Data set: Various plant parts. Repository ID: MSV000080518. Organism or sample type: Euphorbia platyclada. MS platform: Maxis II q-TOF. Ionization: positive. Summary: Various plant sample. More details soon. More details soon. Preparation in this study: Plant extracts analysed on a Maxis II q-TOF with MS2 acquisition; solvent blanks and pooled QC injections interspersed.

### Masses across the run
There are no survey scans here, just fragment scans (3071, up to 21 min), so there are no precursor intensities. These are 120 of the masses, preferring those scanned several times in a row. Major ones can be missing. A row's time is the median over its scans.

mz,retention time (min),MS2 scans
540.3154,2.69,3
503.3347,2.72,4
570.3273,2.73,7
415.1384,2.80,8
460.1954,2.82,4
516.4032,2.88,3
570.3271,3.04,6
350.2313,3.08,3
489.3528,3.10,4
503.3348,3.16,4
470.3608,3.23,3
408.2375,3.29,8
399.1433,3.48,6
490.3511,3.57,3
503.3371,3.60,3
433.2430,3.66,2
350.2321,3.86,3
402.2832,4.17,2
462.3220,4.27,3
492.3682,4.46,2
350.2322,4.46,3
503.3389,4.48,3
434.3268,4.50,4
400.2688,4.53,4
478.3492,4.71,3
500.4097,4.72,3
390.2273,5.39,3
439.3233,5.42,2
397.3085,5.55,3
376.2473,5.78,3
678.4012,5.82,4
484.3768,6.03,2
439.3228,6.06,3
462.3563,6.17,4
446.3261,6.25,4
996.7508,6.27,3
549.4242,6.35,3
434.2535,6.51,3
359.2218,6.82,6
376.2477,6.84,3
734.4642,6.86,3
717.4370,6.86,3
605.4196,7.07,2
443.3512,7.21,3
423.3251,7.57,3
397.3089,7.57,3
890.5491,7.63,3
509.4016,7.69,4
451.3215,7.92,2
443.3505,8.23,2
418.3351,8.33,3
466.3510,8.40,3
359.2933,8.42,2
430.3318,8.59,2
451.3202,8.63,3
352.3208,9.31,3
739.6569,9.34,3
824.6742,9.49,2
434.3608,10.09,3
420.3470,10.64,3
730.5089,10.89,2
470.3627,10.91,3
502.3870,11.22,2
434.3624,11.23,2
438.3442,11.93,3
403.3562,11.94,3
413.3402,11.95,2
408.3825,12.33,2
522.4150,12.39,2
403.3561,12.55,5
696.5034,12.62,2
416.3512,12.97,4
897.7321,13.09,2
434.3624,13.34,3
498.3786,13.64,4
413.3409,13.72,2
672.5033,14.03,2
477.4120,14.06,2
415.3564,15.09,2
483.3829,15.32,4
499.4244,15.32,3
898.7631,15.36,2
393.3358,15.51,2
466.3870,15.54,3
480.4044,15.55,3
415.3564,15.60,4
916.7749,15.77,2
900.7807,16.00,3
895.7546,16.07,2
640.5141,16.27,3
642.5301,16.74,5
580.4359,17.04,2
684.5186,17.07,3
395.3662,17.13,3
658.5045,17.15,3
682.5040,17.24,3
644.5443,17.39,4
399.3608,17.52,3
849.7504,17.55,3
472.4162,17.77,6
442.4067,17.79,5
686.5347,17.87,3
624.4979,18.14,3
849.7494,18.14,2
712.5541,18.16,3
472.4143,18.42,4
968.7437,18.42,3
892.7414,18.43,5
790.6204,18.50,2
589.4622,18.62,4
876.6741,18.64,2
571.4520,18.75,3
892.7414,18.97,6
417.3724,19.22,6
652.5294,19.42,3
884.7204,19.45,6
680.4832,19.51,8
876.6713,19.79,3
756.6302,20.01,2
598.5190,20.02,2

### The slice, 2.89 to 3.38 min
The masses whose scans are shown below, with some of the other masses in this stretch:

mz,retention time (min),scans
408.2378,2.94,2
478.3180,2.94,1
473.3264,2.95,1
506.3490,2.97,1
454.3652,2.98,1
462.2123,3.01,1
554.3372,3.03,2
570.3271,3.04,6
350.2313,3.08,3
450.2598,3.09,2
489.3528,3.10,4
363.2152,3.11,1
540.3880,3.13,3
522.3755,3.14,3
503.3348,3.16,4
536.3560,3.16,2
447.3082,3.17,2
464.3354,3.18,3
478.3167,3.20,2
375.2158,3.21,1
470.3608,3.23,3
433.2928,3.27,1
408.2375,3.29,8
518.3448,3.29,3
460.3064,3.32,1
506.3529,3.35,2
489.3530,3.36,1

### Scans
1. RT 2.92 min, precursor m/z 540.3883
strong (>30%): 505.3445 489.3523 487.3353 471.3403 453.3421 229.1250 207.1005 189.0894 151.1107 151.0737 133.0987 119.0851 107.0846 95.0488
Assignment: The ion is C30H54NO7+. This scan alone may not settle the call.
Peak assignments:
95.0488: C6H7O+
107.0846: C8H11+
119.0851: C9H11+
151.0737: C9H11O2+
151.1107: C10H15O+
189.0894: C12H13O2+
207.1005: C12H15O3+
487.3353: C30H47O5+ (2 H2O + NH3 lost)

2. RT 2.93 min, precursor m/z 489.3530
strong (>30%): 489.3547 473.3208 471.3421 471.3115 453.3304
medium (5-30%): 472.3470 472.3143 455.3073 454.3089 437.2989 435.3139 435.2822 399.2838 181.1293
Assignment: Ion formula probably C30H49O5+. This scan alone may not settle the call.
Peak assignments:
399.2838: C26H39O3+ (C4H10O2 lost)
435.3139: C26H43O5+ (C4H6 lost)
437.2989: C29H41O3+
453.3304: C30H45O3+ (2 H2O lost)
471.3421: C30H47O4+ (H2O lost)
473.3208: C29H45O5+ (CH4 lost)
489.3547: C30H49O5+ precursor

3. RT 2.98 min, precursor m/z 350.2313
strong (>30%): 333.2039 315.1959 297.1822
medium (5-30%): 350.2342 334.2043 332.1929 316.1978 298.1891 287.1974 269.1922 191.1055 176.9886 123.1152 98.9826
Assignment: Ion C20H32NO4+, likely [M+NH4]+ of C20H28O4; structure open.
Peak assignments:
123.1152: C9H15+
191.1055: C12H15O2+ (C8H17NO2 lost)
269.1922: C19H25O+
287.1974: C19H27O2+ (CH5NO2 lost)
297.1822: C20H25O2+ (2 H2O + NH3 lost)
315.1959: C20H27O3+ (H2O + NH3 lost)
333.2039: C20H29O4+ (NH3 lost)
350.2342: C20H32NO4+ precursor

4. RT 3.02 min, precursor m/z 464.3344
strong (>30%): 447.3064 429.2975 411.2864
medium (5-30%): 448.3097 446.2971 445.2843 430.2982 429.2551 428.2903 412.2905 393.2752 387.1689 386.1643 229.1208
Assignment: Ion C27H46NO5+, likely [M+NH4]+ of C27H42O5; structure open.
Chance of each structure for C27H42O5 [M+NH4]+:
11% CC(CCC(=O)O)C1CCC2(C)C3C(=O)CC4C(C)(C)C(O)CCC4(C)C3C(=O)CC12C
89% other
Peak assignments:
229.1208: C15H17O2+
393.2752: C27H37O2+
411.2864: C27H39O3+ (2 H2O + NH3 lost)
429.2975: C27H41O4+ (H2O + NH3 lost)
447.3064: C27H43O5+ (NH3 lost)

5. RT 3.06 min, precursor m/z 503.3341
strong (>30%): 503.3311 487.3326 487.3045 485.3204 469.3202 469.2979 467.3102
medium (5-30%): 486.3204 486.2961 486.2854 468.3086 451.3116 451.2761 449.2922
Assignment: The ion is C30H47O6+. This scan alone may not settle the call.

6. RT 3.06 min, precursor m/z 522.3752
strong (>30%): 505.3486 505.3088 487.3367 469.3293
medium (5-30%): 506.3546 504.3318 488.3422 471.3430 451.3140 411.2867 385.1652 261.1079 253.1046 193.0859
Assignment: Ion C30H52NO6+, likely [M+NH4]+ of C30H48O6; structure open.
Peak assignments:
193.0859: C11H13O3+
253.1046: C13H17O5+
411.2867: C27H39O3+
469.3293: C30H45O4+ (2 H2O + NH3 lost)
487.3367: C30H47O5+ (H2O + NH3 lost)
505.3486: C30H49O6+ (NH3 lost)

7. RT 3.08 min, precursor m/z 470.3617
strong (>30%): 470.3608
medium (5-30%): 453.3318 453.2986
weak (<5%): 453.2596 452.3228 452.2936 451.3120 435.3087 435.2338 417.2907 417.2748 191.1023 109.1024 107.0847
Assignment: Ion formula probably C30H48NO3+.

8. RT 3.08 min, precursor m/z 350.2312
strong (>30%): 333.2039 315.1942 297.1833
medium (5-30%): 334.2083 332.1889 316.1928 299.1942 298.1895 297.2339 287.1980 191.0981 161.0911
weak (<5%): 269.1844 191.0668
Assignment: Ion C20H32NO4+, likely [M+NH4]+ of C20H28O4; structure open.
Peak assignments:
287.1980: C19H27O2+ (CH5NO2 lost)
297.1833: C20H25O2+ (2 H2O + NH3 lost)
315.1942: C20H27O3+ (H2O + NH3 lost)
316.1928: C19H26NO3+
333.2039: C20H29O4+ (NH3 lost)

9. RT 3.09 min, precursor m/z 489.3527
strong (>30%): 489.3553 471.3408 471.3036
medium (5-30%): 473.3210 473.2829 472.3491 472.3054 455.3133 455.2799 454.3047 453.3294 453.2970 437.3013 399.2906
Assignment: Ion formula probably C30H49O5+. This scan alone may not settle the call.
Peak assignments:
399.2906: C26H39O3+ (C4H10O2 lost)
437.3013: C29H41O3+
455.3133: C29H43O4+
471.3408: C30H47O4+ (H2O lost)
473.3210: C29H45O5+ (CH4 lost)
489.3553: C30H49O5+ precursor

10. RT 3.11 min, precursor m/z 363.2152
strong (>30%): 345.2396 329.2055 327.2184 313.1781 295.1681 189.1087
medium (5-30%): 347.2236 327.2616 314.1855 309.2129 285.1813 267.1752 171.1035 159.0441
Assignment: Ion formula probably C21H31O5+. Much of the strong signal is not assigned to this ion.

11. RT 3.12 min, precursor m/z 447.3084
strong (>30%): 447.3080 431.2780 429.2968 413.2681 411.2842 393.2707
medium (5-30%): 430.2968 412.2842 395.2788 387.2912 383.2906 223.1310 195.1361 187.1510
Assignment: Ion formula probably C27H43O5+.
Peak assignments:
195.1361: C12H19O2+
223.1310: C13H19O3+
383.2906: C26H39O2+ (CH2O2 + H2O lost)
387.2912: C25H39O3+ (C2H4O2 lost)
395.2788: C23H39O5+ (C4H4 lost)
411.2842: C27H39O3+ (2 H2O lost)
413.2681: C26H37O4+
429.2968: C27H41O4+ (H2O lost)
431.2780: C26H39O5+ (CH4 lost)
447.3080: C27H43O5+ precursor

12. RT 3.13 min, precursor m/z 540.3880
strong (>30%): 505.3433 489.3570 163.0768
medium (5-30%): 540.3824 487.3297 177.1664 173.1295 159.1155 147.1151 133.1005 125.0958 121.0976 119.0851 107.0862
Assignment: Ion C30H54NO7+, likely [M+NH4]+ of C30H50O7; structure open. This scan alone may not settle the call.
Peak assignments:
107.0862: C8H11+
119.0851: C9H11+
125.0958: C8H13O+
147.1151: C11H15+
159.1155: C12H15+
163.0768: C10H11O2+
540.3824: C30H54NO7+ precursor

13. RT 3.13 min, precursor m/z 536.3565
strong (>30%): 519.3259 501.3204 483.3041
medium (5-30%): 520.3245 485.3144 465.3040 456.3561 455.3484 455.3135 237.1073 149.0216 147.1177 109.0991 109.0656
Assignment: Ion formula probably C30H50NO7+.
Peak assignments:
109.0656: C7H9O+
109.0991: C8H13+
147.1177: C11H15+
149.0216: C8H5O3+
455.3135: C29H43O4+
465.3040: C30H41O4+
483.3041: C30H43O5+ (2 H2O + NH3 lost)
501.3204: C30H45O6+ (H2O + NH3 lost)
519.3259: C30H47O7+ (NH3 lost)
520.3245: C29H46NO7+ (CH4 lost)

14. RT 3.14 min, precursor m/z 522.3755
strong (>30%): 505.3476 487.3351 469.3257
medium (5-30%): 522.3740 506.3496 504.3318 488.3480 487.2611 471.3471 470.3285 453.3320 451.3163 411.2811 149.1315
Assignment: Ion C30H52NO6+, likely [M+NH4]+ of C30H48O6; structure open.
Peak assignments:
451.3163: C30H43O3+
469.3257: C30H45O4+ (2 H2O + NH3 lost)
487.3351: C30H47O5+ (H2O + NH3 lost)
505.3476: C30H49O6+ (NH3 lost)
522.3740: C30H52NO6+ precursor

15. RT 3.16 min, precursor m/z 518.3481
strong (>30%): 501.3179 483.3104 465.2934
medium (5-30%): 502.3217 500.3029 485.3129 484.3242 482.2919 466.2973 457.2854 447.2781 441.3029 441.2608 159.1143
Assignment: Ion formula probably C30H48NO6+.
Peak assignments:
441.2608: C27H37O5+
441.3029: C28H41O4+ (C2H7NO2 lost)
447.2781: C26H39O6+ (C4H9N lost)
465.2934: C30H41O4+ (2 H2O + NH3 lost)
483.3104: C30H43O5+ (H2O + NH3 lost)
501.3179: C30H45O6+ (NH3 lost)

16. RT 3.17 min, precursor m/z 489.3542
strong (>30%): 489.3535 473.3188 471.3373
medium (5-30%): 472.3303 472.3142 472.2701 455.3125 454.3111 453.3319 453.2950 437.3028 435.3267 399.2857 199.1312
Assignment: Ion formula probably C30H49O5+. This scan alone may not settle the call.

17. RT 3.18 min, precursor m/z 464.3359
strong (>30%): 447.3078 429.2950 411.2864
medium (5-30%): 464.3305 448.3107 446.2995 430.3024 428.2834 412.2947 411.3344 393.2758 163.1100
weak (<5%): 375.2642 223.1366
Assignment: Ion C27H46NO5+, likely [M+NH4]+ of C27H42O5; structure open.
Chance of each structure for C27H42O5 [M+NH4]+:
11% CC(CCC(=O)O)C1CCC2(C)C3C(=O)CC4C(C)(C)C(O)CCC4(C)C3C(=O)CC12C
89% other
Peak assignments:
163.1100: C11H15O+
375.2642: C27H35O+
393.2758: C27H37O2+
411.2864: C27H39O3+ (2 H2O + NH3 lost)
429.2950: C27H41O4+ (H2O + NH3 lost)
447.3078: C27H43O5+ (NH3 lost)

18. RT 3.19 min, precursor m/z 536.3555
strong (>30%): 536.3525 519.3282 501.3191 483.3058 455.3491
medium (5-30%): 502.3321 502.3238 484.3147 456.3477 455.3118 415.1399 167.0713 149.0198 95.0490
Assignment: Ion C30H50NO7+, likely [M+NH4]+ of C30H46O7; structure open. This scan alone may not settle the call.
Peak assignments:
95.0490: C6H7O+
167.0713: C9H11O3+
455.3118: C29H43O4+
456.3477: C29H46NO3+ (CH4O4 lost)
483.3058: C30H43O5+ (2 H2O + NH3 lost)
501.3191: C30H45O6+ (H2O + NH3 lost)
519.3282: C30H47O7+ (NH3 lost)
536.3525: C30H50NO7+ precursor

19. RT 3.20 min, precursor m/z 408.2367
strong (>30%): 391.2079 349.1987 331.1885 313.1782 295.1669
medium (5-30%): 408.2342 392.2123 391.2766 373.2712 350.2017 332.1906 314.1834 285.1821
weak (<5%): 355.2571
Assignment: Ion C22H34NO6+, likely [M+NH4]+ of C22H30O6; structure open.
Peak assignments:
285.1821: C19H25O2+ (C3H9NO4 lost)
295.1669: C20H23O2+
313.1782: C20H25O3+
331.1885: C20H27O4+ (C2H7NO2 lost)
349.1987: C20H29O5+ (C2H5NO lost)
391.2079: C22H31O6+ (NH3 lost)
408.2342: C22H34NO6+ precursor

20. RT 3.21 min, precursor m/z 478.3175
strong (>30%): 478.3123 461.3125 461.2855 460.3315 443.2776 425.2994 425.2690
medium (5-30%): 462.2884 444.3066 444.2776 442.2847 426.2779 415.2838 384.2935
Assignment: Ion formula probably C27H44NO6+.
Peak assignments:
384.2935: C25H38NO2+ (C2H6O4 lost)
415.2838: C26H39O4+ (CH5NO2 lost)
425.2690: C27H37O4+ (2 H2O + NH3 lost)
443.2776: C27H39O5+ (H2O + NH3 lost)
444.2776: C26H38NO5+
461.2855: C27H41O6+ (NH3 lost)
478.3123: C27H44NO6+ precursor

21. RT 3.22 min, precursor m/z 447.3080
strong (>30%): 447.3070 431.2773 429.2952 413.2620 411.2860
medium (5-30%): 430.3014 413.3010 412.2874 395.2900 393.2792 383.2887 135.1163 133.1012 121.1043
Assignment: The ion is C27H43O5+. This scan alone may not settle the call.
Chance of each structure for C27H42O5 [M+H]+:
36% CC(CCC(=O)O)C1CCC2(C)C3C(=O)CC4C(C)(C)C(O)CCC4(C)C3C(=O)CC12C
64% other
Peak assignments:
135.1163: C10H15+
393.2792: C27H37O2+ (3 H2O lost)
411.2860: C27H39O3+ (2 H2O lost)
429.2952: C27H41O4+ (H2O lost)
431.2773: C26H39O5+ (CH4 lost)
447.3070: C27H43O5+ precursor

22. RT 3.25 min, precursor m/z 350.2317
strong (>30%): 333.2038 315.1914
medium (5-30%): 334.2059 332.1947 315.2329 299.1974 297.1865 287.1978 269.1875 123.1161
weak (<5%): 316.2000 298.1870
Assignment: Ion C20H32NO4+, likely [M+NH4]+ of C20H28O4; structure open.
Peak assignments:
123.1161: C9H15+
269.1875: C19H25O+
287.1978: C19H27O2+ (CH5NO2 lost)
297.1865: C20H25O2+ (2 H2O + NH3 lost)
315.1914: C20H27O3+ (H2O + NH3 lost)
333.2038: C20H29O4+ (NH3 lost)

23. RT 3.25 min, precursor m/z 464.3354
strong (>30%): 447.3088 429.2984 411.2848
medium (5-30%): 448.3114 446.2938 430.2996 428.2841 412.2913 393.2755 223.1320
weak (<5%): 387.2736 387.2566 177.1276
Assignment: Ion C27H46NO5+, likely [M+NH4]+ of C27H42O5; structure open.
Chance of each structure for C27H42O5 [M+NH4]+:
11% CC(CCC(=O)O)C1CCC2(C)C3C(=O)CC4C(C)(C)C(O)CCC4(C)C3C(=O)CC12C
89% other
Peak assignments:
177.1276: C12H17O+
223.1320: C13H19O3+
387.2566: C24H35O4+
393.2755: C27H37O2+
411.2848: C27H39O3+ (2 H2O + NH3 lost)
429.2984: C27H41O4+ (H2O + NH3 lost)
447.3088: C27H43O5+ (NH3 lost)

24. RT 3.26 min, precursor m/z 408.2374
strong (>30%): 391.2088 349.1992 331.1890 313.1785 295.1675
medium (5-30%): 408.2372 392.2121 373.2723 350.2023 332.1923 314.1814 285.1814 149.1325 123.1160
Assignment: Ion C22H34NO6+, likely [M+NH4]+ of C22H30O6; structure open.
Peak assignments:
123.1160: C9H15+
285.1814: C19H25O2+ (C3H9NO4 lost)
295.1675: C20H23O2+
313.1785: C20H25O3+
331.1890: C20H27O4+ (C2H7NO2 lost)
349.1992: C20H29O5+ (C2H5NO lost)
391.2088: C22H31O6+ (NH3 lost)
408.2372: C22H34NO6+ precursor

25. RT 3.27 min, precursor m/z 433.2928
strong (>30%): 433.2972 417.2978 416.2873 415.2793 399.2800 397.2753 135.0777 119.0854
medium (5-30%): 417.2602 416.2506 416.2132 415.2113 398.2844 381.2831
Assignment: Losses from the precursor: H2O to 415.2793.

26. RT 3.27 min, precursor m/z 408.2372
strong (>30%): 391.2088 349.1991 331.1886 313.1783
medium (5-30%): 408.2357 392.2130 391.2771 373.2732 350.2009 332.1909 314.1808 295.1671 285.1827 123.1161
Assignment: Ion C22H34NO6+, likely [M+NH4]+ of C22H30O6; structure open.
Peak assignments:
123.1161: C9H15+
285.1827: C19H25O2+ (C3H9NO4 lost)
295.1671: C20H23O2+
313.1783: C20H25O3+
331.1886: C20H27O4+ (C2H7NO2 lost)
349.1991: C20H29O5+ (C2H5NO lost)
391.2088: C22H31O6+ (NH3 lost)
408.2357: C22H34NO6+ precursor

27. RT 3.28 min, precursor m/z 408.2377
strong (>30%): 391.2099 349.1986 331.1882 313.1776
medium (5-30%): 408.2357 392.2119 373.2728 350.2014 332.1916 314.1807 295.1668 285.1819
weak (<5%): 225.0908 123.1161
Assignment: Ion C22H34NO6+, likely [M+NH4]+ of C22H30O6; structure open.
Peak assignments:
123.1161: C9H15+
285.1819: C19H25O2+ (C3H9NO4 lost)
295.1668: C20H23O2+
313.1776: C20H25O3+
331.1882: C20H27O4+ (C2H7NO2 lost)
349.1986: C20H29O5+ (C2H5NO lost)
391.2099: C22H31O6+ (NH3 lost)
408.2357: C22H34NO6+ precursor

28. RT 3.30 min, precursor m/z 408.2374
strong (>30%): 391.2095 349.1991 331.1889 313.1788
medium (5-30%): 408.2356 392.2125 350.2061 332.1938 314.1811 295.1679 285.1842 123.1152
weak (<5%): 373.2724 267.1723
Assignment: Ion C22H34NO6+, likely [M+NH4]+ of C22H30O6; structure open.
Peak assignments:
123.1152: C9H15+
267.1723: C19H23O+
285.1842: C19H25O2+ (C3H9NO4 lost)
295.1679: C20H23O2+
313.1788: C20H25O3+
331.1889: C20H27O4+ (C2H7NO2 lost)
349.1991: C20H29O5+ (C2H5NO lost)
391.2095: C22H31O6+ (NH3 lost)
408.2356: C22H34NO6+ precursor

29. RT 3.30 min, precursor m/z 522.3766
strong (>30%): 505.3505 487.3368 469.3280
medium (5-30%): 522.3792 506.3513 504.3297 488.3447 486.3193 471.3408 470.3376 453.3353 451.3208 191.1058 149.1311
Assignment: Ion C30H52NO6+, likely [M+NH4]+ of C30H48O6; structure open.
Peak assignments:
191.1058: C12H15O2+
451.3208: C30H43O3+
469.3280: C30H45O4+ (2 H2O + NH3 lost)
487.3368: C30H47O5+ (H2O + NH3 lost)
505.3505: C30H49O6+ (NH3 lost)
522.3792: C30H52NO6+ precursor

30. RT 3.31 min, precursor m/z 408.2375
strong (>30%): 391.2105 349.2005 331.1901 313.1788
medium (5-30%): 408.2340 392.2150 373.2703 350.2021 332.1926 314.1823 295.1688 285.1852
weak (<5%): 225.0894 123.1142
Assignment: Ion C22H34NO6+, likely [M+NH4]+ of C22H30O6; structure open.
Peak assignments:
285.1852: C19H25O2+ (C3H9NO4 lost)
295.1688: C20H23O2+
313.1788: C20H25O3+
331.1901: C20H27O4+ (C2H7NO2 lost)
349.2005: C20H29O5+ (C2H5NO lost)
391.2105: C22H31O6+ (NH3 lost)
408.2340: C22H34NO6+ precursor

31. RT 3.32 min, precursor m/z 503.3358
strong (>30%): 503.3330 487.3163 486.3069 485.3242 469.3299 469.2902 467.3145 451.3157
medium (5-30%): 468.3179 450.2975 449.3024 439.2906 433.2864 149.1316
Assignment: Ion formula probably C30H47O6+.
Peak assignments:
449.3024: C30H41O3+ (3 H2O lost)
467.3145: C30H43O4+ (2 H2O lost)
469.2902: C29H41O5+
485.3242: C30H45O5+ (H2O lost)
503.3330: C30H47O6+ precursor

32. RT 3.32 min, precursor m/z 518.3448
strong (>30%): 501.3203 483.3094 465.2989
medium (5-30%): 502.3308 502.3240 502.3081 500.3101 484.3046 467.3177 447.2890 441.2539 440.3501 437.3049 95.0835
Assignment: Ion C30H48NO6+, likely [M+NH4]+ of C30H44O6; structure open.
Peak assignments:
95.0835: C7H11+
437.3049: C29H41O3+
440.3501: C29H46NO2+ (CH2O4 lost)
447.2890: C30H39O3+
465.2989: C30H41O4+ (2 H2O + NH3 lost)
483.3094: C30H43O5+ (H2O + NH3 lost)
484.3046: C29H42NO5+
501.3203: C30H45O6+ (NH3 lost)

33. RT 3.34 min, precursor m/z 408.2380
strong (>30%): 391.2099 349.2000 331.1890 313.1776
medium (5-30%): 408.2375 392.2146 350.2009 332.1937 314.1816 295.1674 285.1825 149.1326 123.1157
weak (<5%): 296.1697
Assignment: Ion C22H34NO6+, likely [M+NH4]+ of C22H30O6; structure open.
Peak assignments:
123.1157: C9H15+
285.1825: C19H25O2+ (C3H9NO4 lost)
295.1674: C20H23O2+
313.1776: C20H25O3+
331.1890: C20H27O4+ (C2H7NO2 lost)
349.2000: C20H29O5+ (C2H5NO lost)
391.2099: C22H31O6+ (NH3 lost)
408.2375: C22H34NO6+ precursor

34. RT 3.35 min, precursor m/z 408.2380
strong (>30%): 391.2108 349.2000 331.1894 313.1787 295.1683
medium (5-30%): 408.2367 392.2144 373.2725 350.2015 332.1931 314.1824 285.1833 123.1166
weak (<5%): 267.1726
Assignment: Ion C22H34NO6+, likely [M+NH4]+ of C22H30O6; structure open.
Peak assignments:
123.1166: C9H15+
267.1726: C19H23O+
285.1833: C19H25O2+ (C3H9NO4 lost)
295.1683: C20H23O2+
313.1787: C20H25O3+
331.1894: C20H27O4+ (C2H7NO2 lost)
349.2000: C20H29O5+ (C2H5NO lost)
391.2108: C22H31O6+ (NH3 lost)
408.2367: C22H34NO6+ precursor

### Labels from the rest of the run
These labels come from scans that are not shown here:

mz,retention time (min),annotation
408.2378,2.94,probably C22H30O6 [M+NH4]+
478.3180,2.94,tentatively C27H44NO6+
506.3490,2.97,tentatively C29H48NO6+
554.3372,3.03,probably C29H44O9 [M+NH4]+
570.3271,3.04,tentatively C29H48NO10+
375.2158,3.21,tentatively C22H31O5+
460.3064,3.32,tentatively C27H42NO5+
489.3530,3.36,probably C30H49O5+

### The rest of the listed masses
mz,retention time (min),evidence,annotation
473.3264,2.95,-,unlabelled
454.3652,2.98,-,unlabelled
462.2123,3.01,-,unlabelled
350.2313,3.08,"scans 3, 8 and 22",probably C20H28O4 [M+NH4]+
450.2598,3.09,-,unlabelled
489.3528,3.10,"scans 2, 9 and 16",tentatively C30H49O5+
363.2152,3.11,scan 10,tentatively C21H31O5+ (the spectrum may be mixed)
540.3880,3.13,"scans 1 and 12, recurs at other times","probably C30H50O7 [M+NH4]+ (perhaps background, or a peak's tail)"
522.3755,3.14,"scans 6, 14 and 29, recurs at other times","probably C30H48O6 [M+NH4]+ (perhaps background, or a peak's tail)"
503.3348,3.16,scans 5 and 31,probably C30H47O6+
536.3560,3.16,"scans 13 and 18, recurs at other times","probably C30H46O7 [M+NH4]+ (perhaps background, or a peak's tail)"
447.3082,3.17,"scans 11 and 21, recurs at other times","tentatively C27H43O5+ (perhaps background, or a peak's tail)"
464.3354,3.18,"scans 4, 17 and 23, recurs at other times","probably C27H42O5 [M+NH4]+ (perhaps background, or a peak's tail)"
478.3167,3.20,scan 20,tentatively C27H44NO6+
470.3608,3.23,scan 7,tentatively C30H48NO3+
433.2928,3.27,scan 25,unlabelled
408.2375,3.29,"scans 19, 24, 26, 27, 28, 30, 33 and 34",probably C22H30O6 [M+NH4]+
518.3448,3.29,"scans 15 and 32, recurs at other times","probably C30H44O6 [M+NH4]+ (perhaps background, or a peak's tail)"
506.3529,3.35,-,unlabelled